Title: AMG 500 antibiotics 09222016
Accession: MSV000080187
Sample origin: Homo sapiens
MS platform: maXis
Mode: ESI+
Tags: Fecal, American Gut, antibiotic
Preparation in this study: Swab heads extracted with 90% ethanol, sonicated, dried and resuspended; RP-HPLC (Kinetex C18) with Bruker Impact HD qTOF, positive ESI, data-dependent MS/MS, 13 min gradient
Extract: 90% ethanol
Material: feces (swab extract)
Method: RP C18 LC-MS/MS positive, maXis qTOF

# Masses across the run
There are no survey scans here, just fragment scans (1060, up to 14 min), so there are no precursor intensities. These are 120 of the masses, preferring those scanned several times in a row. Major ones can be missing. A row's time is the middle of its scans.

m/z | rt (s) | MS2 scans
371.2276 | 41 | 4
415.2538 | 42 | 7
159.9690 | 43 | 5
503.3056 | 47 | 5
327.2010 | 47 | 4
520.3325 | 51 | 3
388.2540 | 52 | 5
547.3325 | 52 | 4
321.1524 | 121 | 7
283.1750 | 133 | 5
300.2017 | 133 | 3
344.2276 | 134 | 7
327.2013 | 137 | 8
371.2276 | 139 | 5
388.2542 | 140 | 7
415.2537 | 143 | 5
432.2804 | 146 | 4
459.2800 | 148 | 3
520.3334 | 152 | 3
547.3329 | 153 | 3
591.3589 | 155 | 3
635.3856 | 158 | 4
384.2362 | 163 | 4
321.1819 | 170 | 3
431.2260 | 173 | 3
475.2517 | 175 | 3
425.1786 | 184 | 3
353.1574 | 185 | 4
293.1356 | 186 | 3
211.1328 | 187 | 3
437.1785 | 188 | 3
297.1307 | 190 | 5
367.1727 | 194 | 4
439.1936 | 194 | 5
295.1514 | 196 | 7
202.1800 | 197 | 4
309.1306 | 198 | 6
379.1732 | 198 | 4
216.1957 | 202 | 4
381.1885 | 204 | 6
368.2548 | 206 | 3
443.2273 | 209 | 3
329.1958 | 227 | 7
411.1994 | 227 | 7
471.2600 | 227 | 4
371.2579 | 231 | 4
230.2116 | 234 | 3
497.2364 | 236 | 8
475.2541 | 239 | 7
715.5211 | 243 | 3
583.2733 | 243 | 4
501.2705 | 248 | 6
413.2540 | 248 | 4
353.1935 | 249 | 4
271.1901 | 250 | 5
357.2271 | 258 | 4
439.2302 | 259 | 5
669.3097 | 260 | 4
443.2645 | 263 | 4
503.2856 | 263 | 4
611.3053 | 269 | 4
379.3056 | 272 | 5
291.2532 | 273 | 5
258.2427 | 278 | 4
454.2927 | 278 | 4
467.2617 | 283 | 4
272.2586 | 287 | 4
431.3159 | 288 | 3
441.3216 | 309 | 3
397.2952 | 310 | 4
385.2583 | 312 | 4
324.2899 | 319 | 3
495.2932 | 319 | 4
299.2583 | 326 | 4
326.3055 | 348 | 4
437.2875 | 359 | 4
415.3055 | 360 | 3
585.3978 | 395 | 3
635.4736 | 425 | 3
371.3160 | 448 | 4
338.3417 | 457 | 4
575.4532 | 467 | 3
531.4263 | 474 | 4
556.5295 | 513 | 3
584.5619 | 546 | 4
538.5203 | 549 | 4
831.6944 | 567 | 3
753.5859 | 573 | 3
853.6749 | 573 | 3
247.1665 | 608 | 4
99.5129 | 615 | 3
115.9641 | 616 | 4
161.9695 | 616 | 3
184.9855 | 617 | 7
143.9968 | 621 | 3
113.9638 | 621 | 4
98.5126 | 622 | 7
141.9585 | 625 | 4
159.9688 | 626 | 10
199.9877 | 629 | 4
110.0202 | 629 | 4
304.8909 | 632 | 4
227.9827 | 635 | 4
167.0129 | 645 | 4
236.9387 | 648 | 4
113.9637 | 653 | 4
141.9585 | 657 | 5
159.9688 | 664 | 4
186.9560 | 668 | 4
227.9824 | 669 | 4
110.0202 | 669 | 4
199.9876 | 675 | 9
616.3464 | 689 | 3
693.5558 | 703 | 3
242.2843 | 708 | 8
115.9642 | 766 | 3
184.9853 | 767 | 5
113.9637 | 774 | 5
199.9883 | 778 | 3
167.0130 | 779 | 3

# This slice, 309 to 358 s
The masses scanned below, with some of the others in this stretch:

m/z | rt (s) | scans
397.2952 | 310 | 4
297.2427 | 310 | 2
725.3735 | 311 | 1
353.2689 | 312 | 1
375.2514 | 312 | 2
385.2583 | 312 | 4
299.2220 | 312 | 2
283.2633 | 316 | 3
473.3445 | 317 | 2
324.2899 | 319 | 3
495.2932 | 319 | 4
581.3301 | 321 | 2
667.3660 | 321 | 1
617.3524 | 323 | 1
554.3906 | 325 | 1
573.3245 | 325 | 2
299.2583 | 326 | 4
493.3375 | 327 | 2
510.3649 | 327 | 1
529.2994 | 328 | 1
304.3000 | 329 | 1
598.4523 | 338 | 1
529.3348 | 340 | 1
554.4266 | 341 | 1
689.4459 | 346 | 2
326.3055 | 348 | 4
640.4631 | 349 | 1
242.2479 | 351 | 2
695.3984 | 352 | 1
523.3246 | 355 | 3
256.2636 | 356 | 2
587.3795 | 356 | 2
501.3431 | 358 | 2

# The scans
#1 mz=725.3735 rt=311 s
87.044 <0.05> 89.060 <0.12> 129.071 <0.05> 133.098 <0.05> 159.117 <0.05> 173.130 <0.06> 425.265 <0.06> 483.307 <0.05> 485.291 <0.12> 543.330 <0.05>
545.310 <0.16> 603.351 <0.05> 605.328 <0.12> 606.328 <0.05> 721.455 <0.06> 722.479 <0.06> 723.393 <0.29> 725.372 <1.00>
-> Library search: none. No confident formula. Neutral losses: C6H12O6 to 545.310. Small ions: 159.117 C12H15+, 129.071 C10H9+, 89.060 C4H9O2+, 87.044 C4H7O2+. Often a marker: 89.060 (polyethylene glycol unit); isomers are possible.

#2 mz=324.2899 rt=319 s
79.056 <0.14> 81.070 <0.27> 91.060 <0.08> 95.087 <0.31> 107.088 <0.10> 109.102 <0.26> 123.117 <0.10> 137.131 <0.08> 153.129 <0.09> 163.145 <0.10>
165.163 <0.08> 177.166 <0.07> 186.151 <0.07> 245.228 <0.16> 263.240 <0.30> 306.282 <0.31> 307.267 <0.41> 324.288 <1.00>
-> Ion formula C20H38NO2+; adduct and structure open. This scan alone may not settle the call.

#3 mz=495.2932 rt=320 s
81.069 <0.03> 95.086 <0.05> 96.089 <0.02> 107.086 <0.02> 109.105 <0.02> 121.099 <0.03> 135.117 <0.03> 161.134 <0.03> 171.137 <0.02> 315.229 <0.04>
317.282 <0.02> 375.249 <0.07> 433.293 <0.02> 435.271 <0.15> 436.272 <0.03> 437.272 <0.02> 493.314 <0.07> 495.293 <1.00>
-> Ion formula probably C25H44NaO8+.
Peak assignments:
- 81.069 = C6H9+
- 95.086 = C7H11+
- 107.086 = C8H11+
- 135.117 = C10H15+
- 171.137 = C10H19O2+
- 315.229 = C19H32NaO2+
- 375.249 = C21H36NaO4+
- 433.293 = C24H42NaO5+ loss of CH2O3
- 435.271 = C23H40NaO6+ loss of C2H4O2
- 495.293 = precursor

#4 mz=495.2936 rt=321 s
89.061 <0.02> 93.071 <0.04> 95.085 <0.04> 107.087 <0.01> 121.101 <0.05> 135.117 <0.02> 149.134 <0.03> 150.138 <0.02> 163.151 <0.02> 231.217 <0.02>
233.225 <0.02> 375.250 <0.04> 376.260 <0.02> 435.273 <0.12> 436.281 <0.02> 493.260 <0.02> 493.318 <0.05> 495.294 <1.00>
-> Ion formula probably C25H44NaO8+. This scan alone may not settle the call.
Peak assignments:
- 89.061 = C4H9O2+
- 95.085 = C7H11+
- 121.101 = C9H13+
- 135.117 = C10H15+
- 375.250 = C21H36NaO4+
- 495.294 = precursor

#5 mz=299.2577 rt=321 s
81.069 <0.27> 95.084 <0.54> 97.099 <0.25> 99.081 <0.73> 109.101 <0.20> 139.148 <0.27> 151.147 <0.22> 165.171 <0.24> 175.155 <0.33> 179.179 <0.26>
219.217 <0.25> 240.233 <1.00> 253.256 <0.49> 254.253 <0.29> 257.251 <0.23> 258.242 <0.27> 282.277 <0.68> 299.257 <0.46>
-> Ion formula probably C18H35O3+. Much of the strong signal is not assigned to this ion.

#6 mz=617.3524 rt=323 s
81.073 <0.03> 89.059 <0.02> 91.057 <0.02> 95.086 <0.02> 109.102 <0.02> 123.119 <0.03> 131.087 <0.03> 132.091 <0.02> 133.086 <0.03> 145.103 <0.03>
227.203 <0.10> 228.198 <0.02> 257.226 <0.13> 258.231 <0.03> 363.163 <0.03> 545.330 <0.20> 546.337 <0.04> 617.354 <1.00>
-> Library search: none. No confident formula. Small ions: 109.102 C8H13+, 95.086 C7H11+, 89.059 C4H9O2+.

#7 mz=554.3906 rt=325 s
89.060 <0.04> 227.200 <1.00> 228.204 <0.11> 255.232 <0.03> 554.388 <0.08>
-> Likely formula C27H52O10 ([M+NH4]+, ion C27H56NO10+).
Peak assignments:
- 227.200 = C14H27O2+
- 554.388 = precursor

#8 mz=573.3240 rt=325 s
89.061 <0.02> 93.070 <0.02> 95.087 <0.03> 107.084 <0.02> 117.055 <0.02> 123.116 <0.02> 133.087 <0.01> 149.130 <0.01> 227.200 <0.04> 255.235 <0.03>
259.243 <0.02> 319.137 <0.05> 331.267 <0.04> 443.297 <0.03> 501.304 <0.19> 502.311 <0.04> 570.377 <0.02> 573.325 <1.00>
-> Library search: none. No confident formula. Small ions: 133.087 C6H13O3+, 123.116 C9H15+, 117.055 C5H9O3+, 93.070 C7H9+.

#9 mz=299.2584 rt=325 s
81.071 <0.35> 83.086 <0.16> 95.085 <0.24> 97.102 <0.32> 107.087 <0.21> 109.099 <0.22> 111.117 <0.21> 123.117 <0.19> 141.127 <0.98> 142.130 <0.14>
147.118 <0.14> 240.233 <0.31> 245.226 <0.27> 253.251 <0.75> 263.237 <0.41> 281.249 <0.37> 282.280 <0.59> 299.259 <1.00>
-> Likely formula C18H34O3 ([M+H]+, ion C18H35O3+).
Structure candidates for C18H34O3 [M+H]+, most likely first:
- 10-Oxooctadecanoic acid, CCCCCCCCC(=O)CCCCCCCCC(=O)O (0.26)
- FA 18:1+1O, CCCCCCCCC1OC1CCCCCCCC(=O)O (0.05)
- something else (0.69)
Peak assignments:
- 81.071 = C6H9+
- 83.086 = C6H11+
- 95.085 = C7H11+
- 97.102 = C7H13+
- 111.117 = C8H15+
- 123.117 = C9H15+
- 141.127 = C9H17O+
- 245.226 = C18H29+ loss of 3 H2O
- 253.251 = C17H33O+ loss of CH2O2
- 263.237 = C18H31O+ loss of 2 H2O
- 281.249 = C18H33O2+ loss of H2O
- 299.259 = precursor

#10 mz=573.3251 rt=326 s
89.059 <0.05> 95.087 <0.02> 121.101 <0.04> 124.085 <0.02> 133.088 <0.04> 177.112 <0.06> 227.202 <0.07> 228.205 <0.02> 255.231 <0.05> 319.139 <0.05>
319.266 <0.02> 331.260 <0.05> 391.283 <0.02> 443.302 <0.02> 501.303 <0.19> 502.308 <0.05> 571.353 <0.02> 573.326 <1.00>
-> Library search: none. No confident formula. Small ions: 121.101 C9H13+, 89.059 C4H9O2+. Often a marker: 89.059 (polyethylene glycol unit); isomers are possible.

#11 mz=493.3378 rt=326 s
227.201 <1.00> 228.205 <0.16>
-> Ion formula probably C25H49O9+.
Peak assignments:
- 227.201 = C14H27O2+

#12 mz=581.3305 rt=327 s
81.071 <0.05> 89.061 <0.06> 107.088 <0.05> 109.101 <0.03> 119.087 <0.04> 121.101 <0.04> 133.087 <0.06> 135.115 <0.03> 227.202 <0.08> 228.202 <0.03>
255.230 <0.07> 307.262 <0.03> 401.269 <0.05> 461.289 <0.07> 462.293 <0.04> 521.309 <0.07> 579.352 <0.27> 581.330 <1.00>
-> Comes out with scan 7, and together they fit one molecule, C27H52O10, as [M+NH4]+ there and [M+2Na-H]+ here. Going by this scan only: Ion formula probably C26H54NaO10S+. The call may need more than this one scan.

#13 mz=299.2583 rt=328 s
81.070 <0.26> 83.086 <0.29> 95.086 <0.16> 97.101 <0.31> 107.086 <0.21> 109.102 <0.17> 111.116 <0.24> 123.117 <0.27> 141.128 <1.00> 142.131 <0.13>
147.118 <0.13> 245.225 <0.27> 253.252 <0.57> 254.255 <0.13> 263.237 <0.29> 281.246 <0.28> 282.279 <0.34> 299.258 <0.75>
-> Likely formula C18H34O3 ([M+H]+, ion C18H35O3+).
Structure candidates for C18H34O3 [M+H]+, most likely first:
- 10-Oxooctadecanoic acid, CCCCCCCCC(=O)CCCCCCCCC(=O)O (0.26)
- FA 18:1+1O, CCCCCCCCC1OC1CCCCCCCC(=O)O (0.05)
- something else (0.69)
Peak assignments:
- 81.070 = C6H9+
- 83.086 = C6H11+
- 95.086 = C7H11+
- 97.101 = C7H13+
- 107.086 = C8H11+
- 109.102 = C8H13+
- 111.116 = C8H15+
- 123.117 = C9H15+
- 141.128 = C9H17O+
- 147.118 = C11H15+
- 245.225 = C18H29+ loss of 3 H2O
- 253.252 = C17H33O+ loss of CH2O2
- 263.237 = C18H31O+ loss of 2 H2O
- 281.246 = C18H33O2+ loss of H2O
- 299.258 = precursor

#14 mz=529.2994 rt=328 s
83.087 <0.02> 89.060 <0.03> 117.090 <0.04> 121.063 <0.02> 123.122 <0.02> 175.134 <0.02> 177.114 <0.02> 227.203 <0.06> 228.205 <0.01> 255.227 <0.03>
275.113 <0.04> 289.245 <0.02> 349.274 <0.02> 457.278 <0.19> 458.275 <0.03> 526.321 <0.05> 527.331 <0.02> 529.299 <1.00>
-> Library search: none. No confident formula. Small ions: 89.060 C4H9O2+. Often a marker: 89.060 (polyethylene glycol unit); isomers are possible.

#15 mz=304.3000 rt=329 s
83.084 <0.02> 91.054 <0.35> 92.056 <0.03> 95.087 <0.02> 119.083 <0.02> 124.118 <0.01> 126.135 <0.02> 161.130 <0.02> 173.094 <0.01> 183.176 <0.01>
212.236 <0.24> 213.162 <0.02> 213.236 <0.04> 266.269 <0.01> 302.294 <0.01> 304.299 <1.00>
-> Tentatively Benzododecinium, CCCCCCCCCCCC[N+](C)(C)Cc1ccccc1 or a related isomer (C21H38N, [M]+). The call may need more than this one scan.
Peak assignments:
- 91.054 = C7H7+
- 212.236 = C14H30N+ loss of C7H8
- 304.299 = precursor

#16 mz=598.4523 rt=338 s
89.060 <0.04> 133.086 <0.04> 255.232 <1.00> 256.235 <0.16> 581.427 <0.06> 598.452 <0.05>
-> Likely CCCCCCCCCCCCCC(=O)OCCOCCOCCOCCOCCOCCOCCOCCO or a close isomer (C30H60O10, [M+NH4]+). Class: Fatty Acyls.
Peak assignments:
- 255.232 = C16H31O2+
- 581.427 = C30H61O10+ loss of NH3
- 598.452 = precursor

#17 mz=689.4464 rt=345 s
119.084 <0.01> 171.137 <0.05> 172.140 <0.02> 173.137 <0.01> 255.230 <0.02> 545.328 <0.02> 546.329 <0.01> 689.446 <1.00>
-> Likely formula C34H66O12 ([M+Na]+, ion C34H66NaO12+).
Structure candidates for C34H66O12 [M+Na]+, most likely first:
- CCCCCCCC(=O)OCCOCCOCCOCCOCCOCCOCCOCCOCCOC(=O)CCCCCCC (0.20)
- CCCCC(CC)C(=O)OCCOCCOCCOCCOCCOCCOCCOCCOCCOC(=O)C(CC)CCCC (0.17)
- CCCCCCCC(=O)OCCOCCOCCOCCOCCOCCOCCOCCOCCOC(=O)C(CC)CCCC (0.15)
- something else (0.48)
Peak assignments:
- 171.137 = C10H19O2+
- 255.230 = C16H31O2+
- 545.328 = C26H50NaO10+
- 689.446 = precursor

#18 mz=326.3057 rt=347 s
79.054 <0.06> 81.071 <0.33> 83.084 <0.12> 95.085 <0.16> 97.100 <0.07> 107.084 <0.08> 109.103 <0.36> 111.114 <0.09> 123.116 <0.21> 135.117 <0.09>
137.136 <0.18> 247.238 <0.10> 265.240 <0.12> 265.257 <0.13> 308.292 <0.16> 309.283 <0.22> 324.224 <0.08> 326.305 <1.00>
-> Likely formula C20H39NO2 ([M+H]+, ion C20H40NO2+).

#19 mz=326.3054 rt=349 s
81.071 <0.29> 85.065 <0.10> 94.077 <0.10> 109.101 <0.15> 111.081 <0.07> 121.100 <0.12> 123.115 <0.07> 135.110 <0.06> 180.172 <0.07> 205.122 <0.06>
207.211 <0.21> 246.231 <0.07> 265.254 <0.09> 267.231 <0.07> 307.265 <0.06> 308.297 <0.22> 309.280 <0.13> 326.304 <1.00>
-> Ion formula C20H40NO2+; adduct and structure open.

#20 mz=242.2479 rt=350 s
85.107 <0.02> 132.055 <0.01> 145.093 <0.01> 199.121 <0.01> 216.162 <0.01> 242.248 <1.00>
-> Ion formula C15H32NO+; adduct and structure open. This scan alone may not settle the call.

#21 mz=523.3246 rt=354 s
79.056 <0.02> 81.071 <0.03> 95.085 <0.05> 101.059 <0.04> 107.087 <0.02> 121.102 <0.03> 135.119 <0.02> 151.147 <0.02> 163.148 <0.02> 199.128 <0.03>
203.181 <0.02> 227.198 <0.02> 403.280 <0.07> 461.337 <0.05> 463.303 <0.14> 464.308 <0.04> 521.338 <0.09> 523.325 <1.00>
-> Ion formula probably C27H48NaO8+.
Structure candidates for C27H48O8 [M+Na]+, most likely first:
- 2,3-diacetyloxypropyl 12-acetyloxyoctadecanoate, CCCCCCC(CCCCCCCCCCC(=O)OCC(COC(C)=O)OC(C)=O)OC(C)=O (0.41)
- CCCCCCCC(CCCCCCCCCC(=O)OCC(COC(C)=O)OC(C)=O)OC(C)=O (0.03)
- something else (0.56)
Peak assignments:
- 81.071 = C6H9+
- 95.085 = C7H11+
- 101.059 = C5H9O2+
- 163.148 = C12H19+
- 403.280 = C23H40NaO4+
- 463.303 = C25H44NaO6+ loss of C2H4O2
- 523.325 = precursor

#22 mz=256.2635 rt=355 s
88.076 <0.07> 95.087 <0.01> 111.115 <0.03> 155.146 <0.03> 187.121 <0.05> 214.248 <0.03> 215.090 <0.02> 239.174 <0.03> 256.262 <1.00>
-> Likely formula C16H33NO ([M+H]+, ion C16H34NO+).

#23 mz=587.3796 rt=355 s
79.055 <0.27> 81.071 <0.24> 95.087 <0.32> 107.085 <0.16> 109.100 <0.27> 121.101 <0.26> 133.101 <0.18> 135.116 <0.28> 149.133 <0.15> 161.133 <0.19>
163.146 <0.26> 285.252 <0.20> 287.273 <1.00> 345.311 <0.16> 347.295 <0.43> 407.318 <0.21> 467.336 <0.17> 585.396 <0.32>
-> Ion formula probably C31H55O10+.
Peak assignments:
- 79.055 = C6H7+
- 107.085 = C8H11+
- 109.100 = C8H13+
- 121.101 = C9H13+
- 133.101 = C10H13+
- 135.116 = C10H15+
- 149.133 = C11H17+
- 161.133 = C12H17+
- 287.273 = C21H35+
- 347.295 = C23H39O2+
- 407.318 = C25H43O4+
- 467.336 = C27H47O6+

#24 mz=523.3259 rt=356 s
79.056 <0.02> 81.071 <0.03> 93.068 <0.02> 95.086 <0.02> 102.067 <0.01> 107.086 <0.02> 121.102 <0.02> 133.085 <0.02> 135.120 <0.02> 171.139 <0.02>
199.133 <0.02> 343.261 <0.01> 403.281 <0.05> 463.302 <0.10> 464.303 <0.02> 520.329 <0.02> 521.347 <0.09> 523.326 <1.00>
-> Ion formula probably C27H48NaO8+. This scan alone may not settle the call.
Structure candidates for C27H48O8 [M+Na]+, most likely first:
- 2,3-diacetyloxypropyl 12-acetyloxyoctadecanoate, CCCCCCC(CCCCCCCCCCC(=O)OCC(COC(C)=O)OC(C)=O)OC(C)=O (0.28)
- CCCCCCCC(CCCCCCCCCC(=O)OCC(COC(C)=O)OC(C)=O)OC(C)=O (0.03)
- something else (0.69)
Peak assignments:
- 95.086 = C7H11+
- 107.086 = C8H11+
- 121.102 = C9H13+
- 199.133 = C11H19O3+
- 343.261 = C21H36NaO2+
- 403.281 = C23H40NaO4+
- 463.302 = C25H44NaO6+ loss of C2H4O2
- 523.326 = precursor

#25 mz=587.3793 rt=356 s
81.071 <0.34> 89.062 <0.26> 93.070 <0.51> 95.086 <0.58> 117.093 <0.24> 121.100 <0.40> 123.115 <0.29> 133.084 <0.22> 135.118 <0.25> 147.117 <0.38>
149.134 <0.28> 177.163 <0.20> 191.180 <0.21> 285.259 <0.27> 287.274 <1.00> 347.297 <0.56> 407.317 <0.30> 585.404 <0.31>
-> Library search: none. No confident formula. Neutral losses: C6H12O6 to 407.317. Small ions: 147.117 C11H15+, 95.086 C7H11+, 93.070 C7H9+, 81.071 C6H9+.

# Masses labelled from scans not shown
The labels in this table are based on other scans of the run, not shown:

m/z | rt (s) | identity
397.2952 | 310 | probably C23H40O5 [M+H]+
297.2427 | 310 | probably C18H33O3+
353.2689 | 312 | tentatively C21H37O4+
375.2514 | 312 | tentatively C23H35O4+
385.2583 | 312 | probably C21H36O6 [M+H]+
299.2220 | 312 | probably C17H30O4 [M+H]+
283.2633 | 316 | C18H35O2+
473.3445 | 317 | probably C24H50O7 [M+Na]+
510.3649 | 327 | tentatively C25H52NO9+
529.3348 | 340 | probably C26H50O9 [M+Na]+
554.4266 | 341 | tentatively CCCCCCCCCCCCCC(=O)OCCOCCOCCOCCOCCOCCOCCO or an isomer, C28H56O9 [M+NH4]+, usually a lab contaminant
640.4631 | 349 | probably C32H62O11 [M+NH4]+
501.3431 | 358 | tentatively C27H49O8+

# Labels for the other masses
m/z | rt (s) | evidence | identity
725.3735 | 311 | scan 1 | no label
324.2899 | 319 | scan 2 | probably C20H38NO2+
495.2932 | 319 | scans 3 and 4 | tentatively C25H44NaO8+
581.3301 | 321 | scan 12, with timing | tentatively C26H54NaO10S+, though it may just be [M+2Na-H]+ of the molecule that gives 554.3906 (C27H52O10)
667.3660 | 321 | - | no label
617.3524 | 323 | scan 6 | no label
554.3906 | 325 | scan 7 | probably C27H52O10 [M+NH4]+
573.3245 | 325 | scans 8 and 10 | no label
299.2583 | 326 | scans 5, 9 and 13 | probably C18H34O3 [M+H]+
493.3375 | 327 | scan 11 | tentatively C25H49O9+
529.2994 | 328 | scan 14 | no label
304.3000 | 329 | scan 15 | tentatively Benzododecinium or an isomer, C21H38N [M]+, usually a lab contaminant
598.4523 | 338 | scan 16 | likely CCCCCCCCCCCCCC(=O)OCCOCCOCCOCCOCCOCCOCCOCCO or an isomer, C30H60O10 [M+NH4]+, usually a lab contaminant
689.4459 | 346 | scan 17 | probably C34H66O12 [M+Na]+
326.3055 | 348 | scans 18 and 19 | probably C20H39NO2 [M+H]+
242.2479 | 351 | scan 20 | probably C15H32NO+
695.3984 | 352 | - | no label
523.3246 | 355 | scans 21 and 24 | tentatively C27H48NaO8+
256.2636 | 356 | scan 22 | probably C16H33NO [M+H]+
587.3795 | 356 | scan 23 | tentatively C31H55O10+